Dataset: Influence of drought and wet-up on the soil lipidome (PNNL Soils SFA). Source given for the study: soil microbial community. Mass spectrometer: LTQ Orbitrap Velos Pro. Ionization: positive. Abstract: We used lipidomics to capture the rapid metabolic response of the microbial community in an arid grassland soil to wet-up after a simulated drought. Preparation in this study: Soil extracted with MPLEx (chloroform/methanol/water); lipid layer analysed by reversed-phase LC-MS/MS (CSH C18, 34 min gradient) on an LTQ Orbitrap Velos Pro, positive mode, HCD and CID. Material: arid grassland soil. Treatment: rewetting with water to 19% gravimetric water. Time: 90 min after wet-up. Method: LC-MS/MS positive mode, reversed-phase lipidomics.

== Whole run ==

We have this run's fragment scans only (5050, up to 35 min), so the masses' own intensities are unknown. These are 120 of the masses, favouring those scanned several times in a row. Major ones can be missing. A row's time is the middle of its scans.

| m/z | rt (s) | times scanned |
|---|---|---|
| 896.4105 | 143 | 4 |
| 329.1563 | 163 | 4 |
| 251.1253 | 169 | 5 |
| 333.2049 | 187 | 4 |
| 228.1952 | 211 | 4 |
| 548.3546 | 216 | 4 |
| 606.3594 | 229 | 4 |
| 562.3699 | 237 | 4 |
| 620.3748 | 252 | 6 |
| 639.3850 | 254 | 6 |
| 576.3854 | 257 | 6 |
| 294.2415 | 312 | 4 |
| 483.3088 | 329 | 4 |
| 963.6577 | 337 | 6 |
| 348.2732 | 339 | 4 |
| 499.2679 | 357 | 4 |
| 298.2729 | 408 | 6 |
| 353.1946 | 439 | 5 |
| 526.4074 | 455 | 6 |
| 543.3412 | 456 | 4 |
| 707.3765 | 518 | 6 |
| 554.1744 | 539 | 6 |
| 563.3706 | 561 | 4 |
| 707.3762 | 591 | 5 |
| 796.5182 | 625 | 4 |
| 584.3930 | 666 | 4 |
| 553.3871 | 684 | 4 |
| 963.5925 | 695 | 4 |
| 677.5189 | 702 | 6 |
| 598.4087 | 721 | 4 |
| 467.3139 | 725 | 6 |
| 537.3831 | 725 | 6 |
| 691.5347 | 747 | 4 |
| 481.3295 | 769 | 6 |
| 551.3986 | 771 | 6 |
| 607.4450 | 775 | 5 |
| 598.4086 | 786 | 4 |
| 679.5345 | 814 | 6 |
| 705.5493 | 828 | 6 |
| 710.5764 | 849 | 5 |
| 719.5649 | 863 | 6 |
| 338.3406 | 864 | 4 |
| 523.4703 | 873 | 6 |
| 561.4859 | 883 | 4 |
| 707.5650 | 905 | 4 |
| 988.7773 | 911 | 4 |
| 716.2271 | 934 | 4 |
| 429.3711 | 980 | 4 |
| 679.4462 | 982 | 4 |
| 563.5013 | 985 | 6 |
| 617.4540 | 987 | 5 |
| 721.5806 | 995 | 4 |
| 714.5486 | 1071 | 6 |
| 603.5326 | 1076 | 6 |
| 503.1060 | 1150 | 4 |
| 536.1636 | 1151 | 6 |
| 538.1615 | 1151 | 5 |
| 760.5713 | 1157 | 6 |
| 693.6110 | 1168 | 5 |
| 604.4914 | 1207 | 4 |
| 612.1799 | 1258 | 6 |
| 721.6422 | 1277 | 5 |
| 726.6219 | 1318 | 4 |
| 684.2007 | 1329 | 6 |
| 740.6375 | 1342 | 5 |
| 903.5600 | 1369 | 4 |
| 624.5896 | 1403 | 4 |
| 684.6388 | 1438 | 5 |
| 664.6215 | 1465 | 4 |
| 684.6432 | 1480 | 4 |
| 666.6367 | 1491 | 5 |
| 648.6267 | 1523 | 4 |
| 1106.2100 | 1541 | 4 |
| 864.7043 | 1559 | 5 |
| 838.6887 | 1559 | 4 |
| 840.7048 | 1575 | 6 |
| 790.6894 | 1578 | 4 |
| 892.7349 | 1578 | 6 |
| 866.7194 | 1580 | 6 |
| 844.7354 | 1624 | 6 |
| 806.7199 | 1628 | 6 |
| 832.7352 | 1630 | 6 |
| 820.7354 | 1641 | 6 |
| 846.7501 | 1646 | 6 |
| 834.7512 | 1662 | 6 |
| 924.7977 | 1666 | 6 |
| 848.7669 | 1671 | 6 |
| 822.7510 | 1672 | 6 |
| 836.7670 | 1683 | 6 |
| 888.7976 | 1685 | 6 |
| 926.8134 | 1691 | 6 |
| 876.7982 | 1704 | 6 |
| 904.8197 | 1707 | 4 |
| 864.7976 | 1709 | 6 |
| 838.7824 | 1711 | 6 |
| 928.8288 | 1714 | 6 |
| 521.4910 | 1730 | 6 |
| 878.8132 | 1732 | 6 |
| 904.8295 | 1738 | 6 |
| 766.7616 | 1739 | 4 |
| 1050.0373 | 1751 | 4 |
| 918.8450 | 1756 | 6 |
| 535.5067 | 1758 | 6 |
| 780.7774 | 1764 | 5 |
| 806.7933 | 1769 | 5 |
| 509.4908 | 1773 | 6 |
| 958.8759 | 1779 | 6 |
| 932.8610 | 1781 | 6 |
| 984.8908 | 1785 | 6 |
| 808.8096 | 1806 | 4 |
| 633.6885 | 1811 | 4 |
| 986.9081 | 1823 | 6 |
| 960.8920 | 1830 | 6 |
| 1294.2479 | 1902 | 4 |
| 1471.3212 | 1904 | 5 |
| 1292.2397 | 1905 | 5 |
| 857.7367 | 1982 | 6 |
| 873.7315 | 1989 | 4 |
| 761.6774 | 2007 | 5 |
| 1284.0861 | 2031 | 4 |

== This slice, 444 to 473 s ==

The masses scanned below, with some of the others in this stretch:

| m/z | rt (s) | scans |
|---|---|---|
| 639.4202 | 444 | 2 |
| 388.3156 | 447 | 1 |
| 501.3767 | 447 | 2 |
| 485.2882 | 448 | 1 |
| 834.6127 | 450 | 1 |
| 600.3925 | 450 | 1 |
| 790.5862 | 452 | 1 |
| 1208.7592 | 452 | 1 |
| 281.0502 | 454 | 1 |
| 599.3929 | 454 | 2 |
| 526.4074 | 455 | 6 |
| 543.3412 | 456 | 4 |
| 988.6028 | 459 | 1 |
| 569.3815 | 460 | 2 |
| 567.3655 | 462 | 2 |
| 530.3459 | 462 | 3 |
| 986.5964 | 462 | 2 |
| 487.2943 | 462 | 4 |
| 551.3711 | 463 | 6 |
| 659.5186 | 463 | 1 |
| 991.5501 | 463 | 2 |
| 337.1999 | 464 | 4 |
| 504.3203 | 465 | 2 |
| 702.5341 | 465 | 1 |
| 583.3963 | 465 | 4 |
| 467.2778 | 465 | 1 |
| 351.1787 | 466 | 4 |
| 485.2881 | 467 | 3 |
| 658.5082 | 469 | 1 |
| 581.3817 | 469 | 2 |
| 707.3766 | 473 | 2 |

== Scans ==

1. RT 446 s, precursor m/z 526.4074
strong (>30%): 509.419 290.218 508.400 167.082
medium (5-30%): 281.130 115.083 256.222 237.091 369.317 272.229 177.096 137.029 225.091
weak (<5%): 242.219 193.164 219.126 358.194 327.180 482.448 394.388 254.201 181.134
Ion formula probably C30H56NO6+. Much of the strong signal is not assigned to this ion.

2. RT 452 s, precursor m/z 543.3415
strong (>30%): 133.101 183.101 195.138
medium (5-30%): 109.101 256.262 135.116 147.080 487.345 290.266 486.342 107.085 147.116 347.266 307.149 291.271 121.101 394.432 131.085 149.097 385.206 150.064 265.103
Ion formula probably C31H47N2O6+. A better scan would help confirm this.
Peak assignments: m/z 486.342 C29H46N2O4+• | m/z 256.262 C16H34NO+ | m/z 195.138 C12H19O2+ | m/z 183.101 C10H15O3+ | m/z 147.116 C11H15+ | m/z 147.080 C10H11O+ | m/z 135.116 C10H15+ | m/z 133.101 C10H13+ | m/z 131.085 C10H11+ | m/z 121.101 C9H13+ | m/z 109.101 C8H13+ | m/z 107.085 C8H11+

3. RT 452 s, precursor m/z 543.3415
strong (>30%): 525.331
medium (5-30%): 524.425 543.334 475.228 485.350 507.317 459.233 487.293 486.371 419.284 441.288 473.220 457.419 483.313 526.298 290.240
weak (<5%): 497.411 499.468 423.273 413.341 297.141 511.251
Ion formula probably C31H47N2O6+. A better scan would help confirm this.
Peak assignments: m/z 525.331 C31H45N2O5+ (H2O lost) | m/z 485.350 C30H47NO4+• | m/z 441.288 C30H37N2O+

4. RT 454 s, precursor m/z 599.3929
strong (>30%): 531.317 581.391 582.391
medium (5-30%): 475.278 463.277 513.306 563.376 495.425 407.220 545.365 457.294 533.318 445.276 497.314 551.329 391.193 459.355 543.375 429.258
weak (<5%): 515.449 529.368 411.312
Ion formula probably C36H55O7+. Much of the strong signal is not assigned to this ion.

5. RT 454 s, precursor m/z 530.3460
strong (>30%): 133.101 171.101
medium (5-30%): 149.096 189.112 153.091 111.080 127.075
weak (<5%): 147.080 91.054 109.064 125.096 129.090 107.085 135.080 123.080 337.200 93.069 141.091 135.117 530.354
Ion C31H48NO6+, likely [M+NH4]+ of C31H44O6; structure open. Class: Benzene and substituted derivatives.
Peak assignments: m/z 189.112 C9H17O4+ | m/z 171.101 C9H15O3+ | m/z 153.091 C9H13O2+ | m/z 149.096 C10H13O+ | m/z 147.080 C10H11O+ | m/z 133.101 C10H13+ | m/z 127.075 C7H11O2+ | m/z 111.080 C7H11O+

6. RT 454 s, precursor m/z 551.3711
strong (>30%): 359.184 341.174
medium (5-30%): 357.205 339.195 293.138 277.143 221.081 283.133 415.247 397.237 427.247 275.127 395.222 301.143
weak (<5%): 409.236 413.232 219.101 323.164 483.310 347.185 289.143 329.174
Ion C35H51O5+, likely [M+H]+ of C35H50O5; structure open. Class: Prenol lipids.
Peak assignments: m/z 427.247 C26H35O5+ (C9H16 lost) | m/z 415.247 C25H35O5+ (C10H16 lost) | m/z 413.232 C25H33O5+ (C10H18 lost) | m/z 409.236 C26H33O4+ (C9H18O lost) | m/z 397.237 C25H33O4+ (C10H18O lost) | m/z 359.184 C21H27O5+ (C14H24 lost) | m/z 357.205 C22H29O4+ (C13H22O lost) | m/z 341.174 C21H25O4+ | m/z 339.195 C22H27O3+ | m/z 301.143 C18H21O4+ | m/z 293.138 C16H21O5+ | m/z 283.133 C18H19O3+ | m/z 277.143 C16H21O4+ | m/z 275.127 C16H19O4+ | m/z 221.081 C12H13O4+

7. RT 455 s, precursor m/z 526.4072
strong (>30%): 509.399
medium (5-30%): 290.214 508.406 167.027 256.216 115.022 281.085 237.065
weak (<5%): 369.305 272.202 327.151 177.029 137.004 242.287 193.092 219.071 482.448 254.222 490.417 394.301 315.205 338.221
Ion formula probably C30H56NO6+. A better scan would help confirm this. Much of the strong signal is not assigned to this ion.

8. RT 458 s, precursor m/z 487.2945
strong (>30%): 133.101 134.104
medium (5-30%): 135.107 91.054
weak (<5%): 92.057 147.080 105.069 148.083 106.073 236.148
Formula candidates: C31H39N2O3+ 0.18. By mass alone: 133.101 C10H13+, 91.054 C7H7+.

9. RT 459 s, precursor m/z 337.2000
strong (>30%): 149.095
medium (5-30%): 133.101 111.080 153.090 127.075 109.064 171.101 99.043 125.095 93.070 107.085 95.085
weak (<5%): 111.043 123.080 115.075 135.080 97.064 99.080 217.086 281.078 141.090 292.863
Ion formula probably C19H29O5+. This spectrum alone may not be enough to confirm it.
Peak assignments: m/z 171.101 C9H15O3+ (C10H14O2 lost) | m/z 153.090 C9H13O2+ (C10H16O3 lost) | m/z 149.095 C10H13O+ (C9H16O4 lost) | m/z 133.101 C10H13+ | m/z 127.075 C7H11O2+ | m/z 125.095 C8H13O+ | m/z 123.080 C8H11O+ | m/z 115.075 C6H11O2+ | m/z 111.080 C7H11O+ | m/z 111.043 C6H7O2+ | m/z 109.064 C7H9O+ | m/z 107.085 C8H11+ | m/z 99.043 C5H7O2+ | m/z 95.085 C7H11+ | m/z 93.070 C7H9+

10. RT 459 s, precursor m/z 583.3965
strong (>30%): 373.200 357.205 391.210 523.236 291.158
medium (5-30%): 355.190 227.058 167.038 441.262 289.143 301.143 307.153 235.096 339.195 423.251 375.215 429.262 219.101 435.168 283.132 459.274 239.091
Formula candidates: C36H55O6+ 0.54. Assuming C36H55O6+: fragments: 459.274 C27H39O6+, 441.262 C27H37O5+, 429.262 C26H37O5+, 423.251 C27H35O4+, 391.210 C22H31O6+, 375.215 C22H31O5+, 373.200 C22H29O5+, 357.205 C22H29O4+, 355.190 C22H27O4+, 339.195 C22H27O3+, 307.153 C17H23O5+, 301.143 C18H21O4+, 291.158 C17H23O4+, 289.143 C17H21O4+, 283.132 C18H19O3+, 239.091 C12H15O5+, 235.096 C13H15O4+, 219.101 C13H15O3+.

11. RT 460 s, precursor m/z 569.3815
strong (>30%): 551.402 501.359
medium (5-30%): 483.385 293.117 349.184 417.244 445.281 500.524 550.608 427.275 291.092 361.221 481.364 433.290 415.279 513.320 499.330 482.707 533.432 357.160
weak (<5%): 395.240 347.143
Composition C35H53O6+; not identified further. A better scan would help confirm this. Much of the strong signal is not assigned to this ion.

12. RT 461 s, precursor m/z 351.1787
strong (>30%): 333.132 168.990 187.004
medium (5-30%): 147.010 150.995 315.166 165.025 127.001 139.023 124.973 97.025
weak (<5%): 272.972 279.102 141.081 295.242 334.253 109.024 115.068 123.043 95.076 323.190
Composition C19H27O6+; not identified further. A better scan would help confirm this. Much of the strong signal is not assigned to this ion.

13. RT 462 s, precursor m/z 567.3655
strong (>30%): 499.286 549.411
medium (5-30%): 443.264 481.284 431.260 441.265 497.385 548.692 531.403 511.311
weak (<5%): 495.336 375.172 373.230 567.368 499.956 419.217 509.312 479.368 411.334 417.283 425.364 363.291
Composition C35H51O6+; not identified further. A better scan would help confirm this. Much of the strong signal is not assigned to this ion.

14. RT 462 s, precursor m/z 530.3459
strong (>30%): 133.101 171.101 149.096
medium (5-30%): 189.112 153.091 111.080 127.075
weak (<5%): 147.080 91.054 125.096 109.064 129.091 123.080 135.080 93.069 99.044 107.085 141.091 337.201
Ion C31H48NO6+, likely [M+NH4]+ of C31H44O6; structure open. Class: Benzene and substituted derivatives.
Peak assignments: m/z 189.112 C9H17O4+ | m/z 171.101 C9H15O3+ | m/z 153.091 C9H13O2+ | m/z 149.096 C10H13O+ | m/z 133.101 C10H13+ | m/z 127.075 C7H11O2+ | m/z 111.080 C7H11O+

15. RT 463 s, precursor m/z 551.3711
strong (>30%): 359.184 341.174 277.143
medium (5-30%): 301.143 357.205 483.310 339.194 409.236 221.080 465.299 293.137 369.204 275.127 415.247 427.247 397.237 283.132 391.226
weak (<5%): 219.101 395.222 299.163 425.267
Ion C35H51O5+, likely [M+H]+ of C35H50O5; structure open.
Peak assignments: m/z 483.310 C30H43O5+ (C5H8 lost) | m/z 465.299 C30H41O4+ (C5H10O lost) | m/z 427.247 C26H35O5+ (C9H16 lost) | m/z 425.267 C27H37O4+ (C8H14O lost) | m/z 415.247 C25H35O5+ (C10H16 lost) | m/z 409.236 C26H33O4+ (C9H18O lost) | m/z 397.237 C25H33O4+ (C10H18O lost) | m/z 391.226 C26H31O3+ (C9H20O2 lost) | m/z 369.204 C23H29O4+ (C12H22O lost) | m/z 359.184 C21H27O5+ (C14H24 lost) | m/z 357.205 C22H29O4+ (C13H22O lost) | m/z 341.174 C21H25O4+ | m/z 339.194 C22H27O3+ | m/z 301.143 C18H21O4+ | m/z 299.163 C19H23O3+ | m/z 293.137 C16H21O5+ | m/z 283.132 C18H19O3+ | m/z 277.143 C16H21O4+ | m/z 275.127 C16H19O4+ | m/z 221.080 C12H13O4+ | m/z 219.101 C13H15O3+

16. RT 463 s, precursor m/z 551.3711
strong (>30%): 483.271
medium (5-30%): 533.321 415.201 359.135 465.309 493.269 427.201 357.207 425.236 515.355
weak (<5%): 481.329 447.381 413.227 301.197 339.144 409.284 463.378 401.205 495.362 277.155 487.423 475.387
Ion formula probably C35H51O5+. A better scan would help confirm this. Much of the strong signal is not assigned to this ion.

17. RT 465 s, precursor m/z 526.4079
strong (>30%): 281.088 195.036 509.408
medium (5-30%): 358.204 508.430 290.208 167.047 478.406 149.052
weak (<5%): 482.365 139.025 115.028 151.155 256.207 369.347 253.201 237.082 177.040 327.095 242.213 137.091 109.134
Composition C30H56NO6+; not identified further. A better scan would help confirm this.

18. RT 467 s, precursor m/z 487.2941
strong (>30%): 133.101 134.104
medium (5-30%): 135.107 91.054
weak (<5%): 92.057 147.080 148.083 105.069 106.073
Formula candidates: C31H39N2O3+ 0.59. Top candidate: [M+H]+ of C31H38N2O3. Assuming C31H39N2O3+: fragment formulas: 133.101 C10H13+, 91.054 C7H7+.

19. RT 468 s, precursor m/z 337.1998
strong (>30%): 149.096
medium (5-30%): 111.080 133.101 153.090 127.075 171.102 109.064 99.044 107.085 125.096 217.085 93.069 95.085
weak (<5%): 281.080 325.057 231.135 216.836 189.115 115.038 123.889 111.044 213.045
Formula candidates: C19H29O5+ 0.73. Top candidate: [M+H]+ of C19H28O5. Assuming C19H29O5+: peaks explained: 171.102 C9H15O3+, 153.090 C9H13O2+, 149.096 C10H13O+, 133.101 C10H13+, 127.075 C7H11O2+, 125.096 C8H13O+, 111.080 C7H11O+, 109.064 C7H9O+, 107.085 C8H11+, 99.044 C5H7O2+, 95.085 C7H11+, 93.069 C7H9+.

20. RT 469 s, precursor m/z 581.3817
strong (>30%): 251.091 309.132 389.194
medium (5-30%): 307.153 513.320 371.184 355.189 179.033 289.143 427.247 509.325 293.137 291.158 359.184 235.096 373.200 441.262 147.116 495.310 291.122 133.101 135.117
Ion formula probably C36H53O6+.
Peak assignments: m/z 513.320 C31H45O6+ (C5H8 lost) | m/z 509.325 C32H45O5+ (C4H8O lost) | m/z 495.310 C31H43O5+ (C5H10O lost) | m/z 441.262 C27H37O5+ (C9H16O lost) | m/z 427.247 C26H35O5+ (C10H18O lost) | m/z 389.194 C22H29O6+ (C14H24 lost) | m/z 373.200 C22H29O5+ | m/z 371.184 C22H27O5+ | m/z 359.184 C21H27O5+ | m/z 355.189 C22H27O4+ | m/z 309.132 C16H21O6+ | m/z 307.153 C17H23O5+ | m/z 293.137 C16H21O5+ | m/z 291.158 C17H23O4+ | m/z 291.122 C16H19O5+ | m/z 289.143 C17H21O4+ | m/z 251.091 C13H15O5+ | m/z 235.096 C13H15O4+ | m/z 179.033 C9H7O4+ | m/z 147.116 C11H15+ | m/z 135.117 C10H15+ | m/z 133.101 C10H13+

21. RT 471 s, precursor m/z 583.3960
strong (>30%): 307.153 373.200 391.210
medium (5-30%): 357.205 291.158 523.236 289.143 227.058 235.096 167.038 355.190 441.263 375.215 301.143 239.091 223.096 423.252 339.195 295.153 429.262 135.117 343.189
Formula candidates: C36H55O6+ 0.60. Assuming C36H55O6+: fragment formulas: 441.263 C27H37O5+, 429.262 C26H37O5+, 423.252 C27H35O4+, 391.210 C22H31O6+, 375.215 C22H31O5+, 373.200 C22H29O5+, 357.205 C22H29O4+, 355.190 C22H27O4+, 343.189 C21H27O4+, 339.195 C22H27O3+, 307.153 C17H23O5+, 301.143 C18H21O4+, 295.153 C16H23O5+, 291.158 C17H23O4+, 289.143 C17H21O4+, 239.091 C12H15O5+, 235.096 C13H15O4+, 223.096 C12H15O4+, 135.117 C10H15+.

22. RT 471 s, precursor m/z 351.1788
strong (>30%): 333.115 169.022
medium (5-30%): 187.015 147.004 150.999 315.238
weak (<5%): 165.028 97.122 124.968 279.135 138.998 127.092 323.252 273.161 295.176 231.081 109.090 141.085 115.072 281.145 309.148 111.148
Composition C19H27O6+; not identified further. A better scan would help confirm this. Much of the strong signal is not assigned to this ion.

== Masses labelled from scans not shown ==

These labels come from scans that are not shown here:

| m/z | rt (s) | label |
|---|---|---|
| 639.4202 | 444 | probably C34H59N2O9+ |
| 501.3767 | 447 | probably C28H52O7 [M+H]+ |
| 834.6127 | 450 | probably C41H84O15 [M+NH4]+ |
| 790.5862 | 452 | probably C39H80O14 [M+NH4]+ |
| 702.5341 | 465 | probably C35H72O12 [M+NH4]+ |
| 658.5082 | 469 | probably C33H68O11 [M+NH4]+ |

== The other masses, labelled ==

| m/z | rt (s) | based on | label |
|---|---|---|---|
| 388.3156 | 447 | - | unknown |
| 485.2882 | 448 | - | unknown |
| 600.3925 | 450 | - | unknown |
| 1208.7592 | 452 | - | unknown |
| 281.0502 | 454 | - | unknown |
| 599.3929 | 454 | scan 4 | tentatively C36H55O7+ (the spectrum may be mixed) |
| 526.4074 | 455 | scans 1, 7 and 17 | tentatively C30H56NO6+ (the spectrum may be mixed) |
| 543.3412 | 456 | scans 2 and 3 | tentatively C31H47N2O6+ |
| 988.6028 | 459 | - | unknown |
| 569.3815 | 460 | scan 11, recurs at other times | probably C35H53O6+ (the spectrum may be mixed) (perhaps background, or a peak's tail) |
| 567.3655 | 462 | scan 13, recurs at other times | probably C35H51O6+ (the spectrum may be mixed) (perhaps background, or a peak's tail) |
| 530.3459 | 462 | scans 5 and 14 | probably C31H44O6 [M+NH4]+ |
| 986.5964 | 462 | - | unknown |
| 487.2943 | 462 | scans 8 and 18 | unknown |
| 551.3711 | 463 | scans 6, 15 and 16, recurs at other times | probably C35H50O5 [M+H]+ (perhaps background, or a peak's tail) |
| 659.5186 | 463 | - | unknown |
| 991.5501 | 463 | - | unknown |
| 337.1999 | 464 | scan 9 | tentatively C19H29O5+ |
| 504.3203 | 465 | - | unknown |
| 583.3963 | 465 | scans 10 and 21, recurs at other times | unknown (perhaps background, or a peak's tail) |
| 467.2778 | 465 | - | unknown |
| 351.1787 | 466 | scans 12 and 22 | probably C19H27O6+ (the spectrum may be mixed) |
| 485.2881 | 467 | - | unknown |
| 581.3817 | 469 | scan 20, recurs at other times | tentatively C36H53O6+ (perhaps background, or a peak's tail) |
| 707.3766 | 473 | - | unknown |